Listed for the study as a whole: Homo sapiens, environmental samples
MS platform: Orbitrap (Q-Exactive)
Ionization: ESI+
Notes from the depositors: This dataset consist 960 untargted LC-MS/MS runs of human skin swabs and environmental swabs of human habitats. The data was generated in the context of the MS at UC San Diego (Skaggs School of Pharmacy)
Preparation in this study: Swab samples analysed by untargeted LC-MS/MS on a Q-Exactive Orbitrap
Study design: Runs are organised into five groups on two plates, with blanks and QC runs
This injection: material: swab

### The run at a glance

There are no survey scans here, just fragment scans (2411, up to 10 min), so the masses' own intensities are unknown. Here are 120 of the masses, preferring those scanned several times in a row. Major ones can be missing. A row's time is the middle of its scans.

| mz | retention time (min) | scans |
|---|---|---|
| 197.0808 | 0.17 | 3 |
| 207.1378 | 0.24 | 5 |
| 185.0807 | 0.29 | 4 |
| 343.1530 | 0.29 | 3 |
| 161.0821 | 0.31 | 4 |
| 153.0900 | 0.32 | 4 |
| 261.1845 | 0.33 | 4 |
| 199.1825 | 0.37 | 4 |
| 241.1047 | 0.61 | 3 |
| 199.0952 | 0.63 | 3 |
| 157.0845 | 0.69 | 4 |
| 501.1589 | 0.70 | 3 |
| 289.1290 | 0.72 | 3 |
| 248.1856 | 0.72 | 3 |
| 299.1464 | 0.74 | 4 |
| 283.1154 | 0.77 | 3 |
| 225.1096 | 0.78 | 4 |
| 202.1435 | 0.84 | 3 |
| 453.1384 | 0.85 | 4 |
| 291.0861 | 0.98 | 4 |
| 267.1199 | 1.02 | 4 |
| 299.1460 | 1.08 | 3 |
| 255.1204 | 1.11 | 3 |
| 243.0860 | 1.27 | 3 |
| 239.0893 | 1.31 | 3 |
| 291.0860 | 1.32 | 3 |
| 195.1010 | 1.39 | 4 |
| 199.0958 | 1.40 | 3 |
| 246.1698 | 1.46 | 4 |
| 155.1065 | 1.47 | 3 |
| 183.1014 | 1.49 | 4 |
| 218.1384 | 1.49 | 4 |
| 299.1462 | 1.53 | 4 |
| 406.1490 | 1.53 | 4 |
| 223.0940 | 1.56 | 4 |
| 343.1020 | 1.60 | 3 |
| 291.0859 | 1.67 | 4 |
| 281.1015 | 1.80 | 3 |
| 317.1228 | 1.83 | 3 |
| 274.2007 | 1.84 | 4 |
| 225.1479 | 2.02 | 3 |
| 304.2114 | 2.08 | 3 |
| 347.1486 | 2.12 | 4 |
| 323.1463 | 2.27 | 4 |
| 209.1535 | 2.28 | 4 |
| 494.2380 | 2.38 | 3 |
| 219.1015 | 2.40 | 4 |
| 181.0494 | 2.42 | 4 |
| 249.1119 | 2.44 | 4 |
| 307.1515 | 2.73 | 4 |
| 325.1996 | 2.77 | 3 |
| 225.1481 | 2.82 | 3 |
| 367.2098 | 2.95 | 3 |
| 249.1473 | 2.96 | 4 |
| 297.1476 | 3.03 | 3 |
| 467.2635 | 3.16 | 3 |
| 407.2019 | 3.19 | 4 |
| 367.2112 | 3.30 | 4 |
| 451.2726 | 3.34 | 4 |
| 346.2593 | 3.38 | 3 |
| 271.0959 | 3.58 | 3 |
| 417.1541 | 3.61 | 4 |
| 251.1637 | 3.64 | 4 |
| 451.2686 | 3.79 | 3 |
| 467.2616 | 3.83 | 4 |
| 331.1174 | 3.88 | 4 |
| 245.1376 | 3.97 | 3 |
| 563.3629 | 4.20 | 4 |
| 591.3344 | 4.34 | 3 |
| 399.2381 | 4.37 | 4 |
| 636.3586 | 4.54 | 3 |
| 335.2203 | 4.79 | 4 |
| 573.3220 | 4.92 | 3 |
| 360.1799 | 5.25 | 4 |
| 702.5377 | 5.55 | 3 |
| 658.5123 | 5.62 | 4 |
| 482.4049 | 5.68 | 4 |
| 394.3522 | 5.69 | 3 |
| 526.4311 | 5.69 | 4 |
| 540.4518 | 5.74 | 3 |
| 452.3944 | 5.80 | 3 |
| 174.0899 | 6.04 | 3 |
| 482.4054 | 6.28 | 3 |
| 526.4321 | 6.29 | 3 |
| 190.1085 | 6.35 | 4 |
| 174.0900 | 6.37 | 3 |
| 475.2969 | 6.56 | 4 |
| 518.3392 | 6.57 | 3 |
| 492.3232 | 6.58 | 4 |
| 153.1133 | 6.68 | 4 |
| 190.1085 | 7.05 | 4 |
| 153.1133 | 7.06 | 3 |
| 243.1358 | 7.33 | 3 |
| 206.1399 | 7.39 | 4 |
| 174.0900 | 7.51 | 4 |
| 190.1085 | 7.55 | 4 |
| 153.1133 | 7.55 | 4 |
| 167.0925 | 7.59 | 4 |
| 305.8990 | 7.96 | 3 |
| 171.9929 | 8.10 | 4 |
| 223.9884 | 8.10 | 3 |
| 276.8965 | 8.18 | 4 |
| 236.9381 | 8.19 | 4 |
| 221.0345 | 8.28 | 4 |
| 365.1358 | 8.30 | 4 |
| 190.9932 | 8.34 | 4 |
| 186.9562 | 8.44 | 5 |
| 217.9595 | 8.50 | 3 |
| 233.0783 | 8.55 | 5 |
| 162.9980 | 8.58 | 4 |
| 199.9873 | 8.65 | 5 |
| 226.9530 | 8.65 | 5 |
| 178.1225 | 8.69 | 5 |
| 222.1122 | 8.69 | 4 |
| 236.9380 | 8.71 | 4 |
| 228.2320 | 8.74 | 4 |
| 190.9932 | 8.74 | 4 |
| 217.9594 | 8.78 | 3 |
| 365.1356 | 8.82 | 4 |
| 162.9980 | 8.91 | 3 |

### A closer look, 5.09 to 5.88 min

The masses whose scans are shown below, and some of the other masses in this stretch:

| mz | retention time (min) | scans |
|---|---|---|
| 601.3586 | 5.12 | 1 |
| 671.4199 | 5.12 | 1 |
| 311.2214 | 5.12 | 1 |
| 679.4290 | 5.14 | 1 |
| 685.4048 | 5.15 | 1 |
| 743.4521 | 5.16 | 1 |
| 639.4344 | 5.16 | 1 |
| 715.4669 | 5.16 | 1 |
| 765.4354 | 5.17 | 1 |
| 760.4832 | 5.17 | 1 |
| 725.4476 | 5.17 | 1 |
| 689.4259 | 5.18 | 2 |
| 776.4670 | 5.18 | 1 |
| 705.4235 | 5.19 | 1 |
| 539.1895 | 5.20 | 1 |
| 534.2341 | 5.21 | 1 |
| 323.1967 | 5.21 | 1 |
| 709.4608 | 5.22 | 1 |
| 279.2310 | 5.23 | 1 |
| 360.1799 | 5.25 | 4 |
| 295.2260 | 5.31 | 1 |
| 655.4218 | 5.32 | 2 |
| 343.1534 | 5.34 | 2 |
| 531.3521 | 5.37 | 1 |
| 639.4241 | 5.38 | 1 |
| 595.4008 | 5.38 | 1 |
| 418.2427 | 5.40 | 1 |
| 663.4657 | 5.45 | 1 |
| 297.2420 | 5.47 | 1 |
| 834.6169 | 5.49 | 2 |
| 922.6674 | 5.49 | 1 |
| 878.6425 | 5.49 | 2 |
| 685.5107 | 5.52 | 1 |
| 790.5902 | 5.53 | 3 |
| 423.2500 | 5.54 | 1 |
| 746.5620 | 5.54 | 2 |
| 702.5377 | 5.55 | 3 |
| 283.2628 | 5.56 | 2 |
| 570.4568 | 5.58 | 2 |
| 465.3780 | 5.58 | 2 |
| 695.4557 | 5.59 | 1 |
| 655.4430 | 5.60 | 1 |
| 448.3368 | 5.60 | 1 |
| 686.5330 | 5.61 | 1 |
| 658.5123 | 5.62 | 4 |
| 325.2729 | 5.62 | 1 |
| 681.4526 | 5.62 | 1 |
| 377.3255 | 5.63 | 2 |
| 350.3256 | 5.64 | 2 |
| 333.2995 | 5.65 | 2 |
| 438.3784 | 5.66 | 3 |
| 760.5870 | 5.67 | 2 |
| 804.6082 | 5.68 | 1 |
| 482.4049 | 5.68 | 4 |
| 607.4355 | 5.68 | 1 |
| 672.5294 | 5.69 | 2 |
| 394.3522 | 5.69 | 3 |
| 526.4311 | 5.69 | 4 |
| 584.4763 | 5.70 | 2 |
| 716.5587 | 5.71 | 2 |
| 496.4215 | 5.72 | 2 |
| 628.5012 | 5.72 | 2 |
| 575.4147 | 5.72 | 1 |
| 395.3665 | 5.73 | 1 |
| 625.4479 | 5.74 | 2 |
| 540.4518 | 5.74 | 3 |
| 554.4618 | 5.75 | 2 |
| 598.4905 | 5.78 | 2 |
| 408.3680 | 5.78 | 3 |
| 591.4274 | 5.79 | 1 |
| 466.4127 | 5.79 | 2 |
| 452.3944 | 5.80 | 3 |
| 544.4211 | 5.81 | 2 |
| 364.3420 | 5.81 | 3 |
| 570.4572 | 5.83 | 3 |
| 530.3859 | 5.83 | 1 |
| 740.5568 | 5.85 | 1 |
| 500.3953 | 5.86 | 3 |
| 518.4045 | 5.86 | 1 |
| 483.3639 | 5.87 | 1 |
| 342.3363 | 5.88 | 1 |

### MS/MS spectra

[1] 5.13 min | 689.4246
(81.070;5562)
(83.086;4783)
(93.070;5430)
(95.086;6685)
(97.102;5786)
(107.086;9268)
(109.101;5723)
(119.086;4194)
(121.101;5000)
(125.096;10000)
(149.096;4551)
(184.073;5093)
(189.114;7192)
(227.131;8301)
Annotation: Low-mass fragments fit 119.086 C9H11+, 109.101 C8H13+, 107.086 C8H11+, 97.102 C7H13+, 95.086 C7H11+, 93.070 C7H9+, 83.086 C6H11+, 81.070 C6H9+.

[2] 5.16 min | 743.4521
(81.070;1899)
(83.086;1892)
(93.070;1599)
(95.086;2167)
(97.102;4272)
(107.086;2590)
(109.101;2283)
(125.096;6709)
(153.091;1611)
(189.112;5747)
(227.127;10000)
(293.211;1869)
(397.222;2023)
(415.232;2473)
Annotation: Low-mass fragments fit 109.101 C8H13+, 107.086 C8H11+, 97.102 C7H13+, 95.086 C7H11+, 93.070 C7H9+, 83.086 C6H11+, 81.070 C6H9+.

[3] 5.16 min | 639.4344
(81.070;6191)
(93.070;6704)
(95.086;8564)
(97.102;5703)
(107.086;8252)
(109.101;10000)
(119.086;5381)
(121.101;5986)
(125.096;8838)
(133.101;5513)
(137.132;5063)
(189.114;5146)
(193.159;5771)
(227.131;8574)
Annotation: Low-mass fragments fit 137.132 C10H17+, 119.086 C9H11+, 109.101 C8H13+, 107.086 C8H11+, 97.102 C7H13+, 95.086 C7H11+, 93.070 C7H9+, 81.070 C6H9+. Formula candidates: C31H64N2O9P+, score 0.11.

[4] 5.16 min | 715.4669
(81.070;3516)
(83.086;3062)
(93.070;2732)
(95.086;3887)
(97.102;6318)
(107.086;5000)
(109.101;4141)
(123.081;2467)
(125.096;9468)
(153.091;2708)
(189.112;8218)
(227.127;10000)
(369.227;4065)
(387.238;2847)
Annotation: Low-mass fragments fit 109.101 C8H13+, 107.086 C8H11+, 97.102 C7H13+, 95.086 C7H11+, 93.070 C7H9+, 83.086 C6H11+, 81.070 C6H9+. Formula candidates: C44H63N2O6+, score 0.14.

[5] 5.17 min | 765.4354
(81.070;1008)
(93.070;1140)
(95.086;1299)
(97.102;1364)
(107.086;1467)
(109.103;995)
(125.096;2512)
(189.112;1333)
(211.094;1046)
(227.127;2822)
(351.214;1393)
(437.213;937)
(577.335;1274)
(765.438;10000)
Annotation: Low-mass fragments fit 107.086 C8H11+, 97.102 C7H13+, 95.086 C7H11+, 93.070 C7H9+, 81.070 C6H9+.

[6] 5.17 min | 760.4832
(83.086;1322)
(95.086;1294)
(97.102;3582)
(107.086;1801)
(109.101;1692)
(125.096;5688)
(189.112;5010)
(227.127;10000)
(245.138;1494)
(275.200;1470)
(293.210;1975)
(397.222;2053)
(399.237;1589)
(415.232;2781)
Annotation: C39H70NO13+; most likely C39H66O13 as [M+NH4]+. No structure assigned.
Peak assignments: 83.086 C6H11+; 95.086 C7H11+; 97.102 C7H13+; 107.086 C8H11+; 109.101 C8H13+; 189.112 C9H17O4+; 227.127 C12H19O4+; 245.138 C12H21O5+; 275.200 C18H27O2+; 293.210 C18H29O3+; 397.222 C21H33O7+; 399.237 C21H35O7+; 415.232 C21H35O8+

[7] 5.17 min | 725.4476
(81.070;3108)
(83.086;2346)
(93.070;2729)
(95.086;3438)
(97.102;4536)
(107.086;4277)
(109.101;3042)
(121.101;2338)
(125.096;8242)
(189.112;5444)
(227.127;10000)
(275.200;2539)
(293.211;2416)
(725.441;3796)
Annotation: Comes out with scan 6, and together they fit one molecule, C39H66O13, as [M+NH4]+ there and [M+H-H2O]+ here. Going by this scan only: Low-mass fragments fit 109.101 C8H13+, 107.086 C8H11+, 97.102 C7H13+, 95.086 C7H11+, 93.070 C7H9+, 83.086 C6H11+, 81.070 C6H9+. Formula candidates: C39H65O12+, score 0.32.

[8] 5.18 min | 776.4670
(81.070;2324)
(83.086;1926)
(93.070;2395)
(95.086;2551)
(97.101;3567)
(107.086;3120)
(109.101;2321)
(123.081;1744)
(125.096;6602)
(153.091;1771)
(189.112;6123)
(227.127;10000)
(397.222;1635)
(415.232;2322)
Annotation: Low-mass fragments fit 109.101 C8H13+, 107.086 C8H11+, 97.101 C7H13+, 95.086 C7H11+, 93.070 C7H9+, 83.086 C6H11+, 81.070 C6H9+.

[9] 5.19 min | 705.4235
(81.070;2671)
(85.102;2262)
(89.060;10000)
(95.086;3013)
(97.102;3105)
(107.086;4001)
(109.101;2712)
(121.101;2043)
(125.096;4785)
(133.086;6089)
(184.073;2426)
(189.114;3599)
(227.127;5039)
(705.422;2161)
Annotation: Ion formula probably C39H61O11+. Another ion of the same compound would help confirm this.
Peak assignments: 81.070 C6H9+; 85.102 C6H13+; 95.086 C7H11+; 97.102 C7H13+; 107.086 C8H11+; 109.101 C8H13+; 227.127 C12H19O4+; 705.422 C39H61O11+ precursor

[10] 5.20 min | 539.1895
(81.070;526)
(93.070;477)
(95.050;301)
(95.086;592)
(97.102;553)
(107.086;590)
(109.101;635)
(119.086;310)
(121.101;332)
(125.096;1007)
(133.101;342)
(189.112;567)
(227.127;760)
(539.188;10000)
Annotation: C27H32NaO10+; most likely C27H32O10 as [M+Na]+. No structure assigned. Another ion of the same compound would help confirm this.
Peak assignments: 81.070 C6H9+; 93.070 C7H9+; 95.050 C6H7O+; 95.086 C7H11+; 97.102 C7H13+; 107.086 C8H11+; 109.101 C8H13+; 119.086 C9H11+; 189.112 C9H17O4+; 227.127 C12H19O4+; 539.188 C27H32NaO10+ precursor

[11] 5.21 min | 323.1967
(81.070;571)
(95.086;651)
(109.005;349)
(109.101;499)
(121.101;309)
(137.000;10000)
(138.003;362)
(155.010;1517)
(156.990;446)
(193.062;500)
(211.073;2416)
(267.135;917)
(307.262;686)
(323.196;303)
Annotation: Ion formula C17H27N2O4+; adduct and structure open. A better scan would help confirm this. Some main peaks are unassigned, so the spectrum may be mixed.

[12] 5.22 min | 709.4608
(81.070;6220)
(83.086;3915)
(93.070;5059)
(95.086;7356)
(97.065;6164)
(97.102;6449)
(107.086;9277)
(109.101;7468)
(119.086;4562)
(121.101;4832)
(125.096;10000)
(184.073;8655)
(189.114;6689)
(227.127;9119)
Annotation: Low-mass fragments fit 119.086 C9H11+, 109.101 C8H13+, 107.086 C8H11+, 97.102 C7H13+, 97.065 C6H9O+, 95.086 C7H11+, 93.070 C7H9+, 83.086 C6H11+, 81.070 C6H9+.

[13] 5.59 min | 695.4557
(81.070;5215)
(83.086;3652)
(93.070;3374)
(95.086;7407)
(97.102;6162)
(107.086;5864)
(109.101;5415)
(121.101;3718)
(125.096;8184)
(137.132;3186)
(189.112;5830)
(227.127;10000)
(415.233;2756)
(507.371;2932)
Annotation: Low-mass fragments fit 137.132 C10H17+, 109.101 C8H13+, 107.086 C8H11+, 97.102 C7H13+, 95.086 C7H11+, 93.070 C7H9+, 83.086 C6H11+, 81.070 C6H9+. Formula candidates: C36H63N4O9+, score 0.09.

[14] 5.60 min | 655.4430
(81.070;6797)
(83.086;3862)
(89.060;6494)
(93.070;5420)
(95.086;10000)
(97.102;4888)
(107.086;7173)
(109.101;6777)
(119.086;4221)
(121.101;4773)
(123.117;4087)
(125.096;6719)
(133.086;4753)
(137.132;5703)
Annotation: Low-mass fragments fit 137.132 C10H17+, 123.117 C9H15+, 119.086 C9H11+, 109.101 C8H13+, 107.086 C8H11+, 97.102 C7H13+, 95.086 C7H11+, 93.070 C7H9+, 89.060 C4H9O2+, 83.086 C6H11+, 81.070 C6H9+. Formula candidates: C36H63O10+, score 0.14.

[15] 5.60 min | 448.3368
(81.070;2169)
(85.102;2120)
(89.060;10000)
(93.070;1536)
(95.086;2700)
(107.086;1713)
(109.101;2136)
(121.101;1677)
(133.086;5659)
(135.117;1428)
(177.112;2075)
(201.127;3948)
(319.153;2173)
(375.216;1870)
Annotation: Low-mass fragments fit 135.117 C10H15+, 109.101 C8H13+, 107.086 C8H11+, 95.086 C7H11+, 93.070 C7H9+, 89.060 C4H9O2+, 85.102 C6H13+, 81.070 C6H9+.

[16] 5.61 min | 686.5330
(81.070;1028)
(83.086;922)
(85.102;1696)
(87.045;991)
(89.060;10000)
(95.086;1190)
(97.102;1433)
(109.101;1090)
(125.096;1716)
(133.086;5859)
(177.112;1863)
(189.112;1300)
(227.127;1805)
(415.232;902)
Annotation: Low-mass fragments fit 109.101 C8H13+, 97.102 C7H13+, 95.086 C7H11+, 89.060 C4H9O2+, 87.045 C4H7O2+, 85.102 C6H13+, 83.086 C6H11+, 81.070 C6H9+.

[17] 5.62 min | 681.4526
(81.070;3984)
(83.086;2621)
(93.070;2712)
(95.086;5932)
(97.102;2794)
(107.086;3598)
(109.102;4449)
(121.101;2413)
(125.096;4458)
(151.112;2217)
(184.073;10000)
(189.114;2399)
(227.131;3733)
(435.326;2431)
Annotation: Low-mass fragments fit 151.112 C10H15O+, 109.102 C8H13+, 107.086 C8H11+, 97.102 C7H13+, 95.086 C7H11+, 93.070 C7H9+, 83.086 C6H11+, 81.070 C6H9+.

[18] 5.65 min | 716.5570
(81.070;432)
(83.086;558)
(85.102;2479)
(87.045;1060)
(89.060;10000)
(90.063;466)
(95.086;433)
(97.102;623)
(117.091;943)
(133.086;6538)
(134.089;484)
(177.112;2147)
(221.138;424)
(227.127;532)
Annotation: Low-mass fragments fit 117.091 C6H13O2+, 97.102 C7H13+, 89.060 C4H9O2+, 87.045 C4H7O2+, 85.102 C6H13+, 83.086 C6H11+.

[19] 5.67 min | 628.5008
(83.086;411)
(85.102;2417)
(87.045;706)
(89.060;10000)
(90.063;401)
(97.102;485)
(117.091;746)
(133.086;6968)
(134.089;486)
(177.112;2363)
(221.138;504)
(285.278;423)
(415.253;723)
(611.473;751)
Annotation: Tentatively CCCCCCCCCCCCCCOCCOCCOCCOCCOCCOCCOCCOCCOCCO or a related isomer (C32H66O10, [M+NH4]+). Class: Organooxygen compounds.
Peak assignments: 83.086 C6H11+; 85.102 C6H13+; 87.045 C4H7O2+; 89.060 C4H9O2+; 97.102 C7H13+; 117.091 C6H13O2+; 177.112 C8H17O4+; 221.138 C10H21O5+; 285.278 C18H37O2+; 415.253 C18H39O10+; 611.473 C32H67O10+

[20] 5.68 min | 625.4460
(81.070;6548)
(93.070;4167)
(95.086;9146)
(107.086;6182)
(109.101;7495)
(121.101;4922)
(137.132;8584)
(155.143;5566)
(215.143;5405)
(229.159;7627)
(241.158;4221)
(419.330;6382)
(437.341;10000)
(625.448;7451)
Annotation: Ion formula probably C39H61O6+. A better scan would help confirm this.
Peak assignments: 81.070 C6H9+; 93.070 C7H9+; 95.086 C7H11+; 107.086 C8H11+; 109.101 C8H13+; 137.132 C10H17+; 155.143 C10H19O+; 215.143 C15H19O+; 229.159 C16H21O+; 241.158 C17H21O+; 419.330 C30H43O+; 437.341 C30H45O2+; 625.448 C39H61O6+ precursor

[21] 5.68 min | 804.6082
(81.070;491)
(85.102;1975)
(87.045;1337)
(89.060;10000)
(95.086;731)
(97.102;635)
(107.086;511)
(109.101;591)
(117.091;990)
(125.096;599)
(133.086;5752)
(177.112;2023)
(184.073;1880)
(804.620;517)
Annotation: Low-mass fragments fit 117.091 C6H13O2+, 109.101 C8H13+, 107.086 C8H11+, 97.102 C7H13+, 95.086 C7H11+, 89.060 C4H9O2+, 87.045 C4H7O2+, 85.102 C6H13+.

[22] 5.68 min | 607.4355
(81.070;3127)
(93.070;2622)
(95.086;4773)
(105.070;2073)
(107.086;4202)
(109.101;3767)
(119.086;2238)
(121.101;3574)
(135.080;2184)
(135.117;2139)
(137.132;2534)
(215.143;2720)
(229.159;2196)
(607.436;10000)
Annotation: Ion formula probably C39H59O5+. Another ion of the same compound would help confirm this.
Peak assignments: 81.070 C6H9+; 93.070 C7H9+; 95.086 C7H11+; 105.070 C8H9+; 107.086 C8H11+; 109.101 C8H13+; 119.086 C9H11+; 135.117 C10H15+; 137.132 C10H17+; 215.143 C15H19O+; 229.159 C16H21O+; 607.436 C39H59O5+ precursor

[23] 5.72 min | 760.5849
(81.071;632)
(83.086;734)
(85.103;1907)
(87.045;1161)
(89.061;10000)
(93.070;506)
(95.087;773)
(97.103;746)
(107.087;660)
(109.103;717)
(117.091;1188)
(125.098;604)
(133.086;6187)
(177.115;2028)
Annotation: Ion formula probably C44H83KNO6+. Another ion of the same compound would help confirm this.

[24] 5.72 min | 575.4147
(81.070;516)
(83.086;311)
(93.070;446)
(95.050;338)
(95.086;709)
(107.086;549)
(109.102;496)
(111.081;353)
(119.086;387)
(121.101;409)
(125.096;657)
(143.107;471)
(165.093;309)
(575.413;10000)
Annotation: Ion formula probably C29H60NaO9+. Another ion of the same compound would help confirm this.
Peak assignments: 81.070 C6H9+; 83.086 C6H11+; 93.070 C7H9+; 95.050 C6H7O+; 95.086 C7H11+; 107.086 C8H11+; 109.102 C8H13+; 111.081 C7H11O+; 119.086 C9H11+; 143.107 C8H15O2+; 575.413 C29H60NaO9+ precursor

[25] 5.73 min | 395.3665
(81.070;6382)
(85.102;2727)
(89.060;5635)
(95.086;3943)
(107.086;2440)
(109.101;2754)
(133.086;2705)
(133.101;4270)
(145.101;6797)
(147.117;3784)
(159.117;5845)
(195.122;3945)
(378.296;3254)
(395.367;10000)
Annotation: C29H47+; most likely C29H50O2 as [M+H-2H2O]+. No structure assigned. Class: Steroids and steroid derivatives.
Peak assignments: 81.070 C6H9+; 85.102 C6H13+; 95.086 C7H11+; 107.086 C8H11+; 109.101 C8H13+; 145.101 C11H13+; 147.117 C11H15+; 159.117 C12H15+; 395.367 C29H47+ precursor

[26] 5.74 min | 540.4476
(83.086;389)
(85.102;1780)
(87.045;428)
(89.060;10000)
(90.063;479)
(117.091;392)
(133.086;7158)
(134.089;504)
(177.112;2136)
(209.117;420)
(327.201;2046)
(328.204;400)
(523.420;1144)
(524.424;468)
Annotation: Tentatively CCCCCCCCCCCCCCOCCOCCOCCOCCOCCOCCOCCO or a related isomer (C28H58O8, [M+NH4]+). Class: Organooxygen compounds.
Peak assignments: 85.102 C6H13+; 87.045 C4H7O2+; 209.117 C12H17O3+; 327.201 C14H31O8+; 523.420 C28H59O8+

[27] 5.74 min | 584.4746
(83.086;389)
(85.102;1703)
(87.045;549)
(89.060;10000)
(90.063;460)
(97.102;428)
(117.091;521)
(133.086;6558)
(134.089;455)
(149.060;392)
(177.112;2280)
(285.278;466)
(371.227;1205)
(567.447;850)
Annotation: Tentatively CCCCCCCCCCCCCCOCCOCCOCCOCCOCCOCCOCCOCCO or a related isomer (C30H62O9, [M+NH4]+). Class: Organooxygen compounds.
Peak assignments: 85.102 C6H13+; 87.045 C4H7O2+; 89.060 C4H9O2+; 97.102 C7H13+; 117.091 C6H13O2+; 177.112 C8H17O4+; 285.278 C18H37O2+; 371.227 C16H35O9+; 567.447 C30H63O9+

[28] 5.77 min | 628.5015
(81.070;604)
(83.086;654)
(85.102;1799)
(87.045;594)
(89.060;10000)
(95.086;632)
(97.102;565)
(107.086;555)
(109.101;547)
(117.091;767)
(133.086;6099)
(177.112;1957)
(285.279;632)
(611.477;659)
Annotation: C32H70NO10+; most likely C32H66O10 as [M+NH4]+. No structure assigned. A better scan would help confirm this.
Peak assignments: 81.070 C6H9+; 83.086 C6H11+; 85.102 C6H13+; 87.045 C4H7O2+; 89.060 C4H9O2+; 95.086 C7H11+; 97.102 C7H13+; 107.086 C8H11+; 109.101 C8H13+; 117.091 C6H13O2+; 177.112 C8H17O4+; 285.279 C18H37O2+

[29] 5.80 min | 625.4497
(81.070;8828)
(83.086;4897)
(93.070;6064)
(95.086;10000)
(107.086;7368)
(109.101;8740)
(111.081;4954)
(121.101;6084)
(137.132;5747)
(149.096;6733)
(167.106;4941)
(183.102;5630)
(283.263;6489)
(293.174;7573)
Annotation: Low-mass fragments fit 137.132 C10H17+, 111.081 C7H11O+, 109.101 C8H13+, 107.086 C8H11+, 95.086 C7H11+, 93.070 C7H9+, 83.086 C6H11+, 81.070 C6H9+. Formula candidates: C36H65O6S+, score 0.08.

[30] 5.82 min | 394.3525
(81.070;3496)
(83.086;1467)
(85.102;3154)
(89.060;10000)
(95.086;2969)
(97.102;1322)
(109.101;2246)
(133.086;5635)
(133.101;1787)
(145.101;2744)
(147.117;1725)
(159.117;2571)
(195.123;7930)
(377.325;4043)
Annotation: Ion formula probably C21H48NO5+.
Peak assignments: 81.070 C6H9+; 83.086 C6H11+; 85.102 C6H13+; 95.086 C7H11+; 97.102 C7H13+; 109.101 C8H13+; 145.101 C11H13+; 147.117 C11H15+; 159.117 C12H15+; 195.123 C8H19O5+; 377.325 C21H45O5+
Chance of each structure for C21H44O5 [M+NH4]+: 2-[2-[2-(2-tridecoxyethoxy)ethoxy]ethoxy]ethanol, CCCCCCCCCCCCCOCCOCCOCCOCCO 29%; 2-[2-[2-[2-(11-methyldodecoxy)ethoxy]ethoxy]ethoxy]ethanol, CC(C)CCCCCCCCCCOCCOCCOCCOCCO 3%; none of these 68%

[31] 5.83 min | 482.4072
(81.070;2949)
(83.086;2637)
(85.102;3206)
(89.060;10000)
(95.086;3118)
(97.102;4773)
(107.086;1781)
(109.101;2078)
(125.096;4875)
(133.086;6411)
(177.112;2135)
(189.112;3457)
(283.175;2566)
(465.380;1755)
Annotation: Low-mass fragments fit 109.101 C8H13+, 107.086 C8H11+, 97.102 C7H13+, 95.086 C7H11+, 89.060 C4H9O2+, 85.102 C6H13+, 83.086 C6H11+, 81.070 C6H9+.

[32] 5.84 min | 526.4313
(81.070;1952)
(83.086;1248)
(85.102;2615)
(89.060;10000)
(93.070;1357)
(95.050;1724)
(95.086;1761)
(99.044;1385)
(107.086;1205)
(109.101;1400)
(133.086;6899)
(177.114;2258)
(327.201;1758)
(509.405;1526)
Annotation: Ion formula C27H60NO8+; adduct and structure open. Class: Organooxygen compounds. A better scan would help confirm this.
Peak assignments: 81.070 C6H9+; 83.086 C6H11+; 85.102 C6H13+; 93.070 C7H9+; 95.050 C6H7O+; 95.086 C7H11+; 99.044 C5H7O2+; 107.086 C8H11+; 109.101 C8H13+; 327.201 C14H31O8+; 509.405 C27H57O8+

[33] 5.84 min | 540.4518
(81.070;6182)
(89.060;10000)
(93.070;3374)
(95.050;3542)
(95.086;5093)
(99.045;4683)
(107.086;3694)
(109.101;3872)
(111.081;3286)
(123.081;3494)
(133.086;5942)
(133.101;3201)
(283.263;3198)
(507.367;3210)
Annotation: Low-mass fragments fit 111.081 C7H11O+, 109.101 C8H13+, 107.086 C8H11+, 99.045 C5H7O2+, 95.086 C7H11+, 95.050 C6H7O+, 93.070 C7H9+, 89.060 C4H9O2+, 81.070 C6H9+.

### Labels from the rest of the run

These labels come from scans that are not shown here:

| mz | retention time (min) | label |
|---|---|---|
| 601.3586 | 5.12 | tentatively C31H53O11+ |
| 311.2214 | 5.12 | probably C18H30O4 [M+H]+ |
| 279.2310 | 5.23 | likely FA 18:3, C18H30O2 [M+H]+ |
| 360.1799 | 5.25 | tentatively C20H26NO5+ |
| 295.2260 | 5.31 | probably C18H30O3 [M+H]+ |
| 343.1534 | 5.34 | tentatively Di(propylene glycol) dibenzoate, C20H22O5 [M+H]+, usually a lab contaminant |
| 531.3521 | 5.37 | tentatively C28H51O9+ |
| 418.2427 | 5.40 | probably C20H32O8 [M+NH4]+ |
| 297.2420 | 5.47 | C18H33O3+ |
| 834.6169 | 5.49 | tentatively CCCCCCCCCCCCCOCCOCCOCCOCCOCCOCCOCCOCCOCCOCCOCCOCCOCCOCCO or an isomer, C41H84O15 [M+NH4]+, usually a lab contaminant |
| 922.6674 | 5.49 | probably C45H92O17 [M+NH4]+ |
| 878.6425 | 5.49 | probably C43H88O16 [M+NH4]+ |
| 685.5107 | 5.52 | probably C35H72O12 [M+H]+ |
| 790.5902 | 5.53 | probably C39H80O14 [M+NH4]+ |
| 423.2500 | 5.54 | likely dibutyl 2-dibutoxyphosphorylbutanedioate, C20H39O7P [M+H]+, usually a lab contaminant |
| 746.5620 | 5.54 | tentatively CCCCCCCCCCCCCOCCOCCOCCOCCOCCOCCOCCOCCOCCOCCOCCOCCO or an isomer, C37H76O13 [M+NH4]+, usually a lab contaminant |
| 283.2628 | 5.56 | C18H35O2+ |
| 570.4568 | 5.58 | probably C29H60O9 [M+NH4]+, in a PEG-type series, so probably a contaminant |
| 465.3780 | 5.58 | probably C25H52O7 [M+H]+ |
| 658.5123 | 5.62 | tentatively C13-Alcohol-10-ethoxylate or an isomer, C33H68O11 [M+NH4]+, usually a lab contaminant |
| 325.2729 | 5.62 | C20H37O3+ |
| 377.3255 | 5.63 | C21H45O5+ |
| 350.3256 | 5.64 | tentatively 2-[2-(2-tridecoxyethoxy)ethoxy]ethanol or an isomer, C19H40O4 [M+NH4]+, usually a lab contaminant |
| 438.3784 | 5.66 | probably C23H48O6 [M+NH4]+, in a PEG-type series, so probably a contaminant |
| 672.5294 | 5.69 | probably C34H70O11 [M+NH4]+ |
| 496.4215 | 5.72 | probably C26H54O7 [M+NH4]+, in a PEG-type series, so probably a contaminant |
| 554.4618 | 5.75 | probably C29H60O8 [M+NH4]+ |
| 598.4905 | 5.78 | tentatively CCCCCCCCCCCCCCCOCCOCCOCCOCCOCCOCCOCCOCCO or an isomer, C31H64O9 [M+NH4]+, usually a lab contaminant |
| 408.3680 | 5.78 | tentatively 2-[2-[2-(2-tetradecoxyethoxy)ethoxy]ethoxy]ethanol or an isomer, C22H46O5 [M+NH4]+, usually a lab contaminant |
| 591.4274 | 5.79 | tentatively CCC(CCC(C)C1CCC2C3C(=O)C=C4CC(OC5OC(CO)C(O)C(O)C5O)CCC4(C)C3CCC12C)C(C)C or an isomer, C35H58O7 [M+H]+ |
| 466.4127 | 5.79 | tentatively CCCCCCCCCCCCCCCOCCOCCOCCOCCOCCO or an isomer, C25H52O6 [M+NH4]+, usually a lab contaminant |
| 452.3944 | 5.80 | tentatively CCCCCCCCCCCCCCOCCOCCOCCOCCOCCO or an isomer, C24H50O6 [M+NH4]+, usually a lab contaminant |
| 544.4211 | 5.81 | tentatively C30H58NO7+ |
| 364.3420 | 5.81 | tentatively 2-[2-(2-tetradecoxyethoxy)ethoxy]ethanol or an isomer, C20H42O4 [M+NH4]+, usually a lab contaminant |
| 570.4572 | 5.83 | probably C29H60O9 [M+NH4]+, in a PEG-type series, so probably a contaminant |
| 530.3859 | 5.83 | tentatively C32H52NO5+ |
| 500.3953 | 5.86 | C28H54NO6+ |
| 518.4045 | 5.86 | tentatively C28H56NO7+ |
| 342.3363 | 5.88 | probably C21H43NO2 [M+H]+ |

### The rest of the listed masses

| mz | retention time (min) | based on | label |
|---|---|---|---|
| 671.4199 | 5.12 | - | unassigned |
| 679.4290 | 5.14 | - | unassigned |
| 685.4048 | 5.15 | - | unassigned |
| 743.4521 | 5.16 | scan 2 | unassigned |
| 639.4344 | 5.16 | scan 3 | unassigned |
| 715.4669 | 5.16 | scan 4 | unassigned |
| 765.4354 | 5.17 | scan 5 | unassigned |
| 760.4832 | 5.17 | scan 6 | probably C39H66O13 [M+NH4]+ |
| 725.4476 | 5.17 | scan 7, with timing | probably [M+H-H2O]+ of the molecule that gives 760.4832 (C39H66O13) |
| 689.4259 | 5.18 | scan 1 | unassigned |
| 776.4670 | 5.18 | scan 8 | unassigned |
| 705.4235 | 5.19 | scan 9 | tentatively C39H61O11+ |
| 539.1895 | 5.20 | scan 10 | probably C27H32O10 [M+Na]+ |
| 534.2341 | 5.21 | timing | probably [M+NH4]+ of the molecule that gives 539.1895 (C27H32O10) |
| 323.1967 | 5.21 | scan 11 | probably C17H27N2O4+ (the spectrum may be mixed) |
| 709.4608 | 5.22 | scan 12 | unassigned |
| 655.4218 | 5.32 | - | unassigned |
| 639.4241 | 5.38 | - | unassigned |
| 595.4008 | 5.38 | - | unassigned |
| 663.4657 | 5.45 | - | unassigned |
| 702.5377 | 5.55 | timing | probably [M+NH4]+ of the molecule that gives 685.5107 (C35H72O12) |
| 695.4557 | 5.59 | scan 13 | unassigned |
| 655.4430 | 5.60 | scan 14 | unassigned |
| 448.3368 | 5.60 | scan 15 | unassigned |
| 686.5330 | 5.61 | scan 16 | unassigned |
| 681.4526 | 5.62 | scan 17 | unassigned |
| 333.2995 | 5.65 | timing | probably [M+H]+ of the molecule that gives 350.3256 (tentatively 2-[2-(2-tridecoxyethoxy)ethoxy]ethanol or an isomer), usually a lab contaminant |
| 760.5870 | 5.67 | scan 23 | tentatively C44H83KNO6+ |
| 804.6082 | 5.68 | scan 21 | unassigned |
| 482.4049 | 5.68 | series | likely a PEG-type polymer or detergent, in a series with steps of C2H4O |
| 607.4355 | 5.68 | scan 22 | tentatively C39H59O5+ |
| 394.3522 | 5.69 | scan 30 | tentatively C21H48NO5+, in a PEG-type series, so probably a contaminant |
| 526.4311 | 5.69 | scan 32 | probably C27H60NO8+, in a PEG-type series, so probably a contaminant |
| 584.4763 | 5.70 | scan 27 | tentatively CCCCCCCCCCCCCCOCCOCCOCCOCCOCCOCCOCCOCCO or an isomer, C30H62O9 [M+NH4]+, usually a lab contaminant |
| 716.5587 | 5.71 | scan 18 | unassigned |
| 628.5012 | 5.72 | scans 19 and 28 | tentatively CCCCCCCCCCCCCCOCCOCCOCCOCCOCCOCCOCCOCCOCCO or an isomer, C32H66O10 [M+NH4]+, usually a lab contaminant |
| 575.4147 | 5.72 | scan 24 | tentatively C29H60NaO9+ |
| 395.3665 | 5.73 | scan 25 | probably C29H50O2 [M+H-2H2O]+ |
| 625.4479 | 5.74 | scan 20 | tentatively C39H61O6+ |
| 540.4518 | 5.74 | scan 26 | tentatively CCCCCCCCCCCCCCOCCOCCOCCOCCOCCOCCOCCO or an isomer, C28H58O8 [M+NH4]+, usually a lab contaminant |
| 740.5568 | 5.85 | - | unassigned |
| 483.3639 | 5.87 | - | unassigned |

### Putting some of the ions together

- At 5.17 min, 2 masses probably come from one molecule, C39H66O13: 760.4832 [M+NH4]+ and 725.4476 [M+H-H2O]+.
- At 5.20 min, 2 masses probably come from one molecule, C27H32O10: 539.1895 [M+Na]+ and 534.2341 [M+NH4]+.
- At 5.52 min, 2 masses probably come from one molecule, C35H72O12: 685.5107 [M+H]+ and 702.5377 [M+NH4]+.
- At 5.64 min, 2 masses probably come from one molecule, tentatively 2-[2-(2-tridecoxyethoxy)ethoxy]ethanol or an isomer (C19H40O4), usually a lab contaminant: 350.3256 [M+NH4]+ and 333.2995 [M+H]+.